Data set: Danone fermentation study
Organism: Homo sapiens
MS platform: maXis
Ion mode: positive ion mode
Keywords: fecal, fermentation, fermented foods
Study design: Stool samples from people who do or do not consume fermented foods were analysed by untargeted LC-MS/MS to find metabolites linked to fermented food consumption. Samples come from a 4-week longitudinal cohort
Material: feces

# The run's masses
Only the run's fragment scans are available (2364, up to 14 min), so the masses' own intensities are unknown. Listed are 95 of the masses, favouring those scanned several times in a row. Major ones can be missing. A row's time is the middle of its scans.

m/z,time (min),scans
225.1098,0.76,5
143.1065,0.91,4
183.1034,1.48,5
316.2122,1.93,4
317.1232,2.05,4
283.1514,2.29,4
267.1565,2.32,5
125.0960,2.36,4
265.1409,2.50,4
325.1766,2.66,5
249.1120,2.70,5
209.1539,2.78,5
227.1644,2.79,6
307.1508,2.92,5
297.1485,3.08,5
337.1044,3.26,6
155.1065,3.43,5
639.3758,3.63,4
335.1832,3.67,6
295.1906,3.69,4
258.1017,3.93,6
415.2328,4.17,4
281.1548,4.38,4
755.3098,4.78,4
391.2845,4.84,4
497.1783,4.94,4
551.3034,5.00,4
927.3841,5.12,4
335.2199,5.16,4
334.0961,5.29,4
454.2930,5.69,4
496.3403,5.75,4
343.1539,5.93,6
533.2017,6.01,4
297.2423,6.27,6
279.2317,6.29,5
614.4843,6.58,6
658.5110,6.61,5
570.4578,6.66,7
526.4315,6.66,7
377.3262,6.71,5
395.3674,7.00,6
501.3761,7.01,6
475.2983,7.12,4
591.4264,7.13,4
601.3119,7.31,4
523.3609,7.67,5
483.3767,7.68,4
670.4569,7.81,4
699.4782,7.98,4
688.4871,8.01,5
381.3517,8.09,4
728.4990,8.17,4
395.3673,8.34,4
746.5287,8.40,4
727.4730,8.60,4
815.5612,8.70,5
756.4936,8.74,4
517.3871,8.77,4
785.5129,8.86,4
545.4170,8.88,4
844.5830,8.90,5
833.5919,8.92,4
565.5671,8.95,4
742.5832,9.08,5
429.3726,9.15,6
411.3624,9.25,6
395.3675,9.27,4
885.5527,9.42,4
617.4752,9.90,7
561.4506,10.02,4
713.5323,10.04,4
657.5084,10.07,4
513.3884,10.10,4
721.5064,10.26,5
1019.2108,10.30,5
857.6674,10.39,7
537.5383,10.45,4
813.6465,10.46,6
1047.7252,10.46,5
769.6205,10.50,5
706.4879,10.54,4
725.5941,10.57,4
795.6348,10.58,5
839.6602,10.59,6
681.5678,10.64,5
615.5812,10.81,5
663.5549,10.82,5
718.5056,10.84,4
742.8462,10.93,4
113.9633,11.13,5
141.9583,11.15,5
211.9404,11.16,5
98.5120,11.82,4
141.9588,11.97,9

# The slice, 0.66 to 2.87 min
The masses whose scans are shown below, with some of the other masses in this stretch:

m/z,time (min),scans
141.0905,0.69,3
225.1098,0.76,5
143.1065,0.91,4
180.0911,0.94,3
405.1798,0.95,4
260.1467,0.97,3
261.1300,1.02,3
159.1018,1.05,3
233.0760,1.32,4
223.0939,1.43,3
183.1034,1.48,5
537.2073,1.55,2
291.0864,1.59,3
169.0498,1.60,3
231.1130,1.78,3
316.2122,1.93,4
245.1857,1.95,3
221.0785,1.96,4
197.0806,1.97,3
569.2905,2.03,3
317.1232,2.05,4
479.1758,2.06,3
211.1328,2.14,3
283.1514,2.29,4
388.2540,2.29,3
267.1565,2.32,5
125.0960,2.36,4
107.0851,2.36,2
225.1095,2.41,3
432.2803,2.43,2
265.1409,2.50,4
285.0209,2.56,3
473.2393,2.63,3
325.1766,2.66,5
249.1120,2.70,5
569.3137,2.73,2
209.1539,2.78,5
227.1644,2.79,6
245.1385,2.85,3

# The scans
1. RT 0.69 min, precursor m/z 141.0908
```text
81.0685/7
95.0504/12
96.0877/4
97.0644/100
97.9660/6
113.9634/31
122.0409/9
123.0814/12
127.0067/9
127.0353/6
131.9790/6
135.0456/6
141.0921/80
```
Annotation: Ion formula C8H13O2+; adduct and structure open. Estimated probability 1.00.
Candidates for C8H12O2 [M+H]+, with the chance of each: ethenyl hex-2-enoate, C=COC(=O)C=CCCC: 23%; 6-ethenoxyhex-1-en-3-one, C=COCCCC(=O)C=C: 7%; CCCC=CC(=O)CC=O (in silico): 5%; 5-oxooct-6-enal, CC=CC(=O)CCCC=O: 4%; ethenyl 4-methylpent-2-enoate, C=COC(=O)C=CC(C)C: 4%; other: 57%
Assigned peaks: 141.0921: C8H13O2+ (precursor); 97.0644: C6H9O+ (loss of C2H4O)

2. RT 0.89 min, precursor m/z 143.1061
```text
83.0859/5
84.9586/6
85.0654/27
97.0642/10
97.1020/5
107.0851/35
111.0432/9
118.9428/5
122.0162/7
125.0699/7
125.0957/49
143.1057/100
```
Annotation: Ion C8H15O2+, likely [M+H]+ of C8H14O2; structure open. Estimated probability 0.76.
Assigned peaks: 143.1057: C8H15O2+ (precursor); 125.0957: C8H13O+ (loss of H2O); 107.0851: C8H11+ (loss of 2 H2O); 97.1020: C7H13+ (loss of CH2O2); 97.0642: C6H9O+ (loss of C2H6O); 85.0654: C5H9O+ (loss of C3H6O); 83.0859: C6H11+ (loss of C2H4O2)

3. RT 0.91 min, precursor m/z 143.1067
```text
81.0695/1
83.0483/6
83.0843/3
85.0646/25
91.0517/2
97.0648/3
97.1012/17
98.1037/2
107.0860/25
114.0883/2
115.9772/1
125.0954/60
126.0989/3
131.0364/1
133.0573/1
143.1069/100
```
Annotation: Ion formula C8H15O2+; adduct and structure open. Estimated probability 1.00.
Assigned peaks: 143.1069: C8H15O2+ (precursor); 125.0954: C8H13O+ (loss of H2O); 107.0860: C8H11+ (loss of 2 H2O); 97.1012: C7H13+ (loss of CH2O2); 97.0648: C6H9O+ (loss of C2H6O); 85.0646: C5H9O+ (loss of C3H6O); 83.0483: C5H7O+ (loss of C3H8O)

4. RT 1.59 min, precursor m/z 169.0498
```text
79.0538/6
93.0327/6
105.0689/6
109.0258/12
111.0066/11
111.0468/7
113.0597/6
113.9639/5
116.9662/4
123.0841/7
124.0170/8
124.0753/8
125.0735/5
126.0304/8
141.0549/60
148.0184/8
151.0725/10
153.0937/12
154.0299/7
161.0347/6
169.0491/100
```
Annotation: Ion C8H9O4+, likely [M+H]+ of C8H8O4; structure open. Estimated probability 0.90.
Candidates for C8H8O4 [M+H]+, with the chance of each: 2,6-Dimethoxyquinone, COC1=CC(=O)C=C(OC)C1=O: 20%; (4-hydroxy-3-methoxyphenyl) formate, COc1cc(OC=O)ccc1O: 6%; (2-hydroxy-4-methoxyphenyl) formate, COc1ccc(OC=O)c(O)c1: 5%; other: 69%
Assigned peaks: 169.0491: C8H9O4+ (precursor); 141.0549: C7H9O3+ (loss of CO); 126.0304: C6H6O3+•; 113.0597: C6H9O2+ (loss of C2O2); 111.0066: C5H3O3+ (loss of C3H6O); 93.0327: C6H5O+ (loss of C2H4O3); 79.0538: C6H7+ (loss of C2H2O4)

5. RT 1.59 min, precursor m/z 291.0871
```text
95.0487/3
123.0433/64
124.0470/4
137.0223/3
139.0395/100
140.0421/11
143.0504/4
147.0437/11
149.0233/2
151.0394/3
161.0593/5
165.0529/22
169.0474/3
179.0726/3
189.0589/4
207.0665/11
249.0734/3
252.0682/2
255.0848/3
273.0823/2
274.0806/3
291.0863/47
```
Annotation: epicatechin, C15H14O6, [M+H]+, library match (level 2). SMILES Oc1cc(O)c2c(c1)OC(c1ccc(O)c(O)c1)C(O)C2 Ambiguous: 3`,4,4`,5,7-Pentahydroxyflavan (Oc1cc(O)c2c(c1)OC(c1ccc(O)c(O)c1)CC2O) fits too.
Assigned peaks: 291.0863: C15H15O6+ (precursor); 161.0593: C10H9O2+ (loss of C5H6O4); 151.0394: C8H7O3+ (loss of C7H8O3); 147.0437: C9H7O2+ (loss of C6H8O4); 139.0395: C7H7O3+ (loss of C8H8O3); 123.0433: C7H7O2+ (loss of C8H8O4); 95.0487: C6H7O+ (loss of C9H8O5)

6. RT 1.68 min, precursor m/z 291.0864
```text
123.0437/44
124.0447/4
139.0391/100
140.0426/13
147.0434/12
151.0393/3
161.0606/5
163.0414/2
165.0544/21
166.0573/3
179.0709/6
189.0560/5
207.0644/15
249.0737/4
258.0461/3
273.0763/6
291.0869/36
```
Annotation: Neutral formula C15H14O6 ([M+H]+); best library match epicatechin, SMILES C1c2c(O)cc(O)cc2OC(c2ccc(O)c(O)c2)C1O. The isomer 3`,4,4`,5,7-Pentahydroxyflavan (Oc1cc(O)c2c(c1)OC(c1ccc(O)c(O)c1)CC2O) fits about as well.
Assigned peaks: 291.0869: C15H15O6+ (precursor); 207.0644: C11H11O4+ (loss of C4H4O2); 179.0709: C10H11O3+ (loss of C5H4O3); 165.0544: C9H9O3+ (loss of C6H6O3); 151.0393: C8H7O3+ (loss of C7H8O3); 147.0434: C9H7O2+ (loss of C6H8O4); 139.0391: C7H7O3+ (loss of C8H8O3); 123.0437: C7H7O2+ (loss of C8H8O4)

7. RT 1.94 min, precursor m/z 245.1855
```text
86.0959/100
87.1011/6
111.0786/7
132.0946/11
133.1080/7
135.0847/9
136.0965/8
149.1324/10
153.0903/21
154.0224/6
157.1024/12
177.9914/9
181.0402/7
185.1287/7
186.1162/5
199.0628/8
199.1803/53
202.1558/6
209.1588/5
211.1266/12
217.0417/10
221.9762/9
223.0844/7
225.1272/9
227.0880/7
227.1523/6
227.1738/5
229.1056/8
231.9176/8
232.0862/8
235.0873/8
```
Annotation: Ion C12H25N2O3+, likely [M+H]+ of C12H24N2O3; structure open. Estimated probability 0.91. Class: Carboxylic acids and derivatives.
Candidates for C12H24N2O3 [M+H]+, with the chance of each: Leucylleucine, CC(C)CC(N)C(=O)NC(CC(C)C)C(=O)O: 7%; H-Leu-Ile-OH, CCC(C)C(NC(=O)C(N)CC(C)C)C(=O)O: 6%; other: 87%
Assigned peaks: 227.1738: C12H23N2O2+ (loss of H2O); 199.1803: C11H23N2O+ (loss of CH2O2); 185.1287: C9H17N2O2+ (loss of C3H8O); 153.0903: C9H13O2+; 149.1324: C11H17+; 136.0965: C5H14NO3+ (loss of C7H11N); 86.0959: C5H12N+ (loss of C7H13NO3)

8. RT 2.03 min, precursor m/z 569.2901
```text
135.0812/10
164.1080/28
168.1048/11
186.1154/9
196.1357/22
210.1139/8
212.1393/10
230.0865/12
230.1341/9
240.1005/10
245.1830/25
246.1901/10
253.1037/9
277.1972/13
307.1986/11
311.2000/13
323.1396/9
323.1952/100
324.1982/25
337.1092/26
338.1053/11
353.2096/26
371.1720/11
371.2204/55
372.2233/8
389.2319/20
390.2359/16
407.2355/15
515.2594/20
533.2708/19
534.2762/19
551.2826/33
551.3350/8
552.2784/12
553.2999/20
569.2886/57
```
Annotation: Losses from the precursor: 2 H2O to 533.2708, 3 H2O to 515.2594, C6H10O5 to 407.2355, C12H20O10 to 245.1830. Low-mass fragments fit 135.0812 C9H11O+.

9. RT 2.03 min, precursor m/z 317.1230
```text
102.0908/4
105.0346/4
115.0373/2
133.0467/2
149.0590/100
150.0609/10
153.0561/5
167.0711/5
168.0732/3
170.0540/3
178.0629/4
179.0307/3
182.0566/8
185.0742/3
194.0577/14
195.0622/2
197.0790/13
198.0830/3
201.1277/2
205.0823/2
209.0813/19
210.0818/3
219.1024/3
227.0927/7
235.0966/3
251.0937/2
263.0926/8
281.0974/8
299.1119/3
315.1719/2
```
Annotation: Ion formula C14H21O8+; adduct and structure open. Possibly formed in the source. Estimated probability 0.98.
Assigned peaks: 263.0926: C14H15O5+ (loss of 3 H2O); 209.0813: C11H13O4+ (loss of C3H8O4); 194.0577: C10H10O4+•; 149.0590: C9H9O2+ (loss of C5H12O6)

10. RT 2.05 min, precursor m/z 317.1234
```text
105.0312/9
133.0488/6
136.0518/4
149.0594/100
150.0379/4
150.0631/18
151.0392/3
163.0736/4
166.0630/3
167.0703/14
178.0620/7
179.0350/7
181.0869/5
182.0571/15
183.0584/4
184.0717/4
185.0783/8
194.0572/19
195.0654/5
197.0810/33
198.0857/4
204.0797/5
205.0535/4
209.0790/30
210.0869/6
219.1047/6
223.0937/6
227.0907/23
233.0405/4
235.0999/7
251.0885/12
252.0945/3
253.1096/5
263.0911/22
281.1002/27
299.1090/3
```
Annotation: Ion formula C14H21O8+; adduct and structure open. Possibly formed in the source. Estimated probability 0.98.
Assigned peaks: 281.1002: C14H17O6+ (loss of 2 H2O); 263.0911: C14H15O5+ (loss of 3 H2O); 227.0907: C11H15O5+ (loss of C3H6O3); 197.0810: C10H13O4+ (loss of C4H8O4); 195.0654: C10H11O4+ (loss of C4H10O4); 194.0572: C10H10O4+•; 182.0571: C9H10O4+•; 167.0703: C9H11O3+ (loss of C5H10O5); 149.0594: C9H9O2+ (loss of C5H12O6); 133.0488: C5H9O4+ (loss of C9H12O4)

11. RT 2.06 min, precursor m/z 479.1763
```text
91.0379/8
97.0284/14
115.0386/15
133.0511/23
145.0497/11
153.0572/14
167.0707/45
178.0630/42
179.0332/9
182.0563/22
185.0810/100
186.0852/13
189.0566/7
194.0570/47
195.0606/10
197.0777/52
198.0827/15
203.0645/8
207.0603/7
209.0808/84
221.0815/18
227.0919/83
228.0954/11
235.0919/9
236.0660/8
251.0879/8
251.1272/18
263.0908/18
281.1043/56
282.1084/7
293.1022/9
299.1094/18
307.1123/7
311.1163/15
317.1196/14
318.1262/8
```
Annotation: C20H30O13, [M+H]+: Kelampayoside A or an isomer (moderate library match). COc1cc(OC2OC(COC3OCC(O)(CO)C3O)C(O)C(O)C2O)cc(OC)c1OC Alternative with the same formula: 2-[(3,4,5-trihydroxyoxan-2-yl)oxymethyl]-6-(3,4,5-trimethoxyphenoxy)oxane-3,4,5-triol (COc1cc(OC2OC(COC3OCC(O)C(O)C3O)C(O)C(O)C2O)cc(OC)c1OC). Belongs to Organic oxygen compounds > Organooxygen compounds.
Assigned peaks: 263.0908: C14H15O5+; 227.0919: C11H15O5+; 221.0815: C12H13O4+; 209.0808: C11H13O4+; 194.0570: C10H10O4+•; 185.0810: C9H13O4+; 182.0563: C9H10O4+•; 178.0630: C10H10O3+•; 167.0707: C9H11O3+; 115.0386: C5H7O3+; 97.0284: C5H5O2+

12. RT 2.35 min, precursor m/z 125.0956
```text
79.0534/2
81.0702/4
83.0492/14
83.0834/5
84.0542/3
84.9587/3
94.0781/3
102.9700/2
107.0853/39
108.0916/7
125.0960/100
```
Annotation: Ion C8H13O+, likely [M+H]+ of C8H12O; structure open. Estimated probability 0.86.
Candidates for C8H12O [M+H]+, with the chance of each: 3,6-dimethylcyclohex-3-en-1-one, CC1=CCC(C)C(=O)C1: 12%; 6-Methyl-3,5-heptadien-2-one, CC(=O)C=CC=C(C)C: 12%; 4,6-dimethylcyclohex-3-en-1-one, CC1=CCC(=O)C(C)C1: 5%; 3,5,5-trimethyl-2-cyclopenten-1-one, CC1=CC(=O)C(C)(C)C1: 3%; other: 68%
Assigned peaks: 125.0960: C8H13O+ (precursor); 107.0853: C8H11+ (loss of H2O); 83.0492: C5H7O+ (loss of C3H6); 81.0702: C6H9+ (loss of C2H4O); 79.0534: C6H7+ (loss of C2H6O)

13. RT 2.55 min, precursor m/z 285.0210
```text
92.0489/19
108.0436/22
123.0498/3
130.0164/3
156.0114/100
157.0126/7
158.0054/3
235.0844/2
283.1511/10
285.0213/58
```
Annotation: Level 2: Sulfachloropyridazine | C10H9ClN4O2S | [M+H]+ | c1cc(N)ccc1S(=O)(=O)Nc1ccc(Cl)nn1 The spectrum does not separate it from Sulfaclozine (Nc1ccc(S(=O)(=O)Nc2cncc(Cl)n2)cc1). (Benzenoids / Benzene and substituted derivatives).
Assigned peaks: 285.0213: C10H10ClN4O2S+ (precursor); 156.0114: C6H6NO2S+ (loss of C4H4ClN3); 130.0164: C4H5ClN3+ (loss of C6H5NO2S); 108.0436: C6H6NO+ (loss of C4H4ClN3OS); 92.0489: C6H6N+ (loss of C4H4ClN3O2S)

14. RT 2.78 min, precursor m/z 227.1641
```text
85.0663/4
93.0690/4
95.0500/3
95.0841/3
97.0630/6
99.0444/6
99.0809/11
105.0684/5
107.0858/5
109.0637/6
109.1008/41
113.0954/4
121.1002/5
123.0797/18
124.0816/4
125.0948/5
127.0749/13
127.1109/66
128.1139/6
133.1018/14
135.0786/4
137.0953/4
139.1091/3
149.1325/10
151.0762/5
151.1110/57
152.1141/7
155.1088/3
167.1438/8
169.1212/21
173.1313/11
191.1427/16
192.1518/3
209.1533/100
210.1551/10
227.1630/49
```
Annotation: Ion formula C13H23O3+; adduct and structure open. Estimated probability 1.00.
Assigned peaks: 227.1630: C13H23O3+ (precursor); 209.1533: C13H21O2+ (loss of H2O); 191.1427: C13H19O+ (loss of 2 H2O); 173.1313: C13H17+ (loss of 3 H2O); 169.1212: C10H17O2+ (loss of C3H6O); 151.1110: C10H15O+ (loss of C3H8O2); 149.1325: C11H17+ (loss of C2H6O3); 133.1018: C10H13+; 127.1109: C8H15O+ (loss of C5H8O2); 127.0749: C7H11O2+ (loss of C6H12O); 123.0797: C8H11O+ (loss of C5H12O2); 121.1002: C9H13+ (loss of C4H10O3); 109.1008: C8H13+ (loss of C5H10O3); 109.0637: C7H9O+ (loss of C6H14O2); 107.0858: C8H11+ (loss of C5H12O3); 99.0809: C6H11O+ (loss of C7H12O2); 99.0444: C5H7O2+ (loss of C8H16O)

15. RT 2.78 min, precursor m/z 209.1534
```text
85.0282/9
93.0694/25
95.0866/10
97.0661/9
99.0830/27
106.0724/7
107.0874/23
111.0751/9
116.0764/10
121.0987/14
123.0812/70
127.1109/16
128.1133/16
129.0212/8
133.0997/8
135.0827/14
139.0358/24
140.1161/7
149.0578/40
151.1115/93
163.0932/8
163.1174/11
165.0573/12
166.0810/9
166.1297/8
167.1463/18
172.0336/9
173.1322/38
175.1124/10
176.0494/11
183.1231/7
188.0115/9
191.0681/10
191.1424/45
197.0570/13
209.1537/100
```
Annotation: Ion formula C13H21O2+; adduct and structure open. Estimated probability 1.00.
Candidates for C13H20O2 [M+H]+, with the chance of each: CC(=O)C=CC12OC1(C)CCCC2(C)C: 46%; hydroxy-beta-ionone, CC(=O)C=CC1=C(C)CC(O)CC1(C)C: 4%; other: 50%
Assigned peaks: 209.1537: C13H21O2+ (precursor); 191.1424: C13H19O+ (loss of H2O); 175.1124: C12H15O+; 173.1322: C13H17+ (loss of 2 H2O); 151.1115: C10H15O+ (loss of C3H6O); 127.1109: C8H15O+ (loss of C5H6O); 123.0812: C8H11O+ (loss of C5H10O); 93.0694: C7H9+ (loss of C6H12O2); 85.0282: C4H5O2+ (loss of C9H16)

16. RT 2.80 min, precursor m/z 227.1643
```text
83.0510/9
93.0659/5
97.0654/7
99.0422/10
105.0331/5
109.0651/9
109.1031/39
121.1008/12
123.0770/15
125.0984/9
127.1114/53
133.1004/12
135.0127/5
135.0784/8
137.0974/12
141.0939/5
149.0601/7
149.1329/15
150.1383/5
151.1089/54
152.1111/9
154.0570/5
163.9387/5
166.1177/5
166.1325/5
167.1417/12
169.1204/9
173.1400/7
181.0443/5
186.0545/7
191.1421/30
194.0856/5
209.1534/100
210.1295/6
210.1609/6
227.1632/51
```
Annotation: Ion C13H23O3+, likely [M+H]+ of C13H22O3; structure open. Estimated probability 0.91.
Assigned peaks: 227.1632: C13H23O3+ (precursor); 209.1534: C13H21O2+ (loss of H2O); 191.1421: C13H19O+ (loss of 2 H2O); 149.1329: C11H17+ (loss of C2H6O3); 133.1004: C10H13+; 127.1114: C8H15O+ (loss of C5H8O2); 121.1008: C9H13+ (loss of C4H10O3); 109.0651: C7H9O+ (loss of C6H14O2); 105.0331: C7H5O+; 97.0654: C6H9O+ (loss of C7H14O2)

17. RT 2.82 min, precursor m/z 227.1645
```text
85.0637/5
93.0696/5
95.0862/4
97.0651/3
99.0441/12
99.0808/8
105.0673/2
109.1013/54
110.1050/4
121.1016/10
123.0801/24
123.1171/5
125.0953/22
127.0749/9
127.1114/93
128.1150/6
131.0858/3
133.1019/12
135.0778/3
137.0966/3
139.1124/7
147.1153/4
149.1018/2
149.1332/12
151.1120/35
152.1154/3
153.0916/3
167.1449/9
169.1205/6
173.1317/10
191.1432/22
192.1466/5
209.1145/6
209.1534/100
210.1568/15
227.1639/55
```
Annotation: Ion formula C13H23O3+; adduct and structure open. Estimated probability 1.00.
Assigned peaks: 227.1639: C13H23O3+ (precursor); 209.1534: C13H21O2+ (loss of H2O); 191.1432: C13H19O+ (loss of 2 H2O); 173.1317: C13H17+ (loss of 3 H2O); 151.1120: C10H15O+ (loss of C3H8O2); 149.1332: C11H17+ (loss of C2H6O3); 139.1124: C9H15O+ (loss of C4H8O2); 133.1019: C10H13+; 127.1114: C8H15O+ (loss of C5H8O2); 127.0749: C7H11O2+ (loss of C6H12O); 125.0953: C8H13O+ (loss of C5H10O2); 123.1171: C9H15+ (loss of C4H8O3); 123.0801: C8H11O+ (loss of C5H12O2); 121.1016: C9H13+ (loss of C4H10O3); 109.1013: C8H13+ (loss of C5H10O3); 99.0808: C6H11O+ (loss of C7H12O2); 99.0441: C5H7O2+ (loss of C8H16O); 93.0696: C7H9+ (loss of C6H14O3); 85.0637: C5H9O+ (loss of C8H14O2)

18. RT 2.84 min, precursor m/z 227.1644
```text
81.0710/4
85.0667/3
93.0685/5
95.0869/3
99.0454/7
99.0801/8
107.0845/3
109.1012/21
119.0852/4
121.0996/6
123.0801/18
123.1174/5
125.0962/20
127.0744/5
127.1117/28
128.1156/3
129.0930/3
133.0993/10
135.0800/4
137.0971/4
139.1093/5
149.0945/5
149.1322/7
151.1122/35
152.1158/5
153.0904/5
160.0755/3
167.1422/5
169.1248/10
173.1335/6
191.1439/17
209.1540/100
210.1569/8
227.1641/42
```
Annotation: Ion formula C13H23O3+; adduct and structure open. Estimated probability 1.00.
Assigned peaks: 227.1641: C13H23O3+ (precursor); 209.1540: C13H21O2+ (loss of H2O); 167.1422: C11H19O+ (loss of C2H4O2); 153.0904: C9H13O2+ (loss of C4H10O); 151.1122: C10H15O+ (loss of C3H8O2); 149.1322: C11H17+ (loss of C2H6O3); 127.1117: C8H15O+ (loss of C5H8O2); 127.0744: C7H11O2+ (loss of C6H12O); 125.0962: C8H13O+ (loss of C5H10O2); 123.1174: C9H15+ (loss of C4H8O3); 123.0801: C8H11O+ (loss of C5H12O2); 119.0852: C9H11+; 109.1012: C8H13+ (loss of C5H10O3); 99.0801: C6H11O+ (loss of C7H12O2)

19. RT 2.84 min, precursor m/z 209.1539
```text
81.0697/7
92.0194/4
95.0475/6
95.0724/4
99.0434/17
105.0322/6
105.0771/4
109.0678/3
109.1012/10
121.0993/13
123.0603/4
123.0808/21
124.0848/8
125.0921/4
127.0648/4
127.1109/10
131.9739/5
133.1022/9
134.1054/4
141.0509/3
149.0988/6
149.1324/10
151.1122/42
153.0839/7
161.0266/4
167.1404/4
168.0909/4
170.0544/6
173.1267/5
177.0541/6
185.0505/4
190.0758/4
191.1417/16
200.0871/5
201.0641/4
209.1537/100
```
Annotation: Elutes with scan 16, and together they fit one molecule, C13H22O3, as [M+H]+ there and [M+H-H2O]+ here. So this ion is probably C13H21O2+.
Candidates for C13H20O2 [M+H]+, with the chance of each: hydroxy-beta-ionone, CC(=O)C=CC1=C(C)CC(O)CC1(C)C: 10%; C=C(C)C1CCC(C)(O)C1C=CC(C)=O: 4%; CC1(CCC=O)CC(=O)C2CC1C2(C)C: 3%; other: 83%
Assigned peaks: 209.1537: C13H21O2+ (precursor); 191.1417: C13H19O+ (loss of H2O); 151.1122: C10H15O+ (loss of C3H6O); 149.1324: C11H17+ (loss of C2H4O2); 127.1109: C8H15O+ (loss of C5H6O); 123.0808: C8H11O+ (loss of C5H10O); 109.1012: C8H13+ (loss of C5H8O2); 99.0434: C5H7O2+ (loss of C8H14); 81.0697: C6H9+ (loss of C7H12O2)

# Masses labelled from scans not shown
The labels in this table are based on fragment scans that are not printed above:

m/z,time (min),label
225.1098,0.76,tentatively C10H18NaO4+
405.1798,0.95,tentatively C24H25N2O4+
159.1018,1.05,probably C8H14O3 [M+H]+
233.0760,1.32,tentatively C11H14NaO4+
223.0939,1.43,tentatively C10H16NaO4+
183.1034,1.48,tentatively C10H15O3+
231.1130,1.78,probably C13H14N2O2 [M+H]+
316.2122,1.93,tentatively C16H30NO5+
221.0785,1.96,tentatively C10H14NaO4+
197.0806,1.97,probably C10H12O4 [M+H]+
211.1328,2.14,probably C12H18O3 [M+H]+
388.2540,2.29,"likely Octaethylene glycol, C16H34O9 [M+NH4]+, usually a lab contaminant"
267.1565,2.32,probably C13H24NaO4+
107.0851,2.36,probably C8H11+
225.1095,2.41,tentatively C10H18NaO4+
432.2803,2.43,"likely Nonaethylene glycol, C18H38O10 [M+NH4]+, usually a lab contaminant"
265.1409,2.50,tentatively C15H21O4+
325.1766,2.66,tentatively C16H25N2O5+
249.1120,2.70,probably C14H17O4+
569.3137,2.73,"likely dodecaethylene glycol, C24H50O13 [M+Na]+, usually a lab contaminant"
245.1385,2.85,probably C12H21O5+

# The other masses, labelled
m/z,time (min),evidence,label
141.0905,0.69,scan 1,C8H13O2+
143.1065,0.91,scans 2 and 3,probably C8H14O2 [M+H]+
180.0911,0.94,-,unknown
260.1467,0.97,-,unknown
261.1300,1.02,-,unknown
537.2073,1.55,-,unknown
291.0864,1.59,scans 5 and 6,"putatively epicatechin or an isomer, C15H14O6 [M+H]+"
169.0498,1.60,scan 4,probably C8H8O4 [M+H]+
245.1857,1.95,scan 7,probably C12H24N2O3 [M+H]+
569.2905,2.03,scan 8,unknown
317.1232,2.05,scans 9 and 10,C14H21O8+
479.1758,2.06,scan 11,"tentatively Kelampayoside A or an isomer, C20H30O13 [M+H]+"
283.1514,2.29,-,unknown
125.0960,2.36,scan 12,probably C8H12O [M+H]+
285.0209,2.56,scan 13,"putatively Sulfachloropyridazine or an isomer, C10H9ClN4O2S [M+H]+, often an added standard"
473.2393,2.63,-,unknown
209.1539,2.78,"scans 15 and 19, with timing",probably [M+H-H2O]+ of the molecule that gives 227.1644 (C13H22O3)
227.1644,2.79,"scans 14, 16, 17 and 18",probably C13H22O3 [M+H]+

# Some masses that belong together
- At 2.79 min, 2 masses probably come from one molecule, C13H22O3: 227.1644 [M+H]+ and 209.1539 [M+H-H2O]+.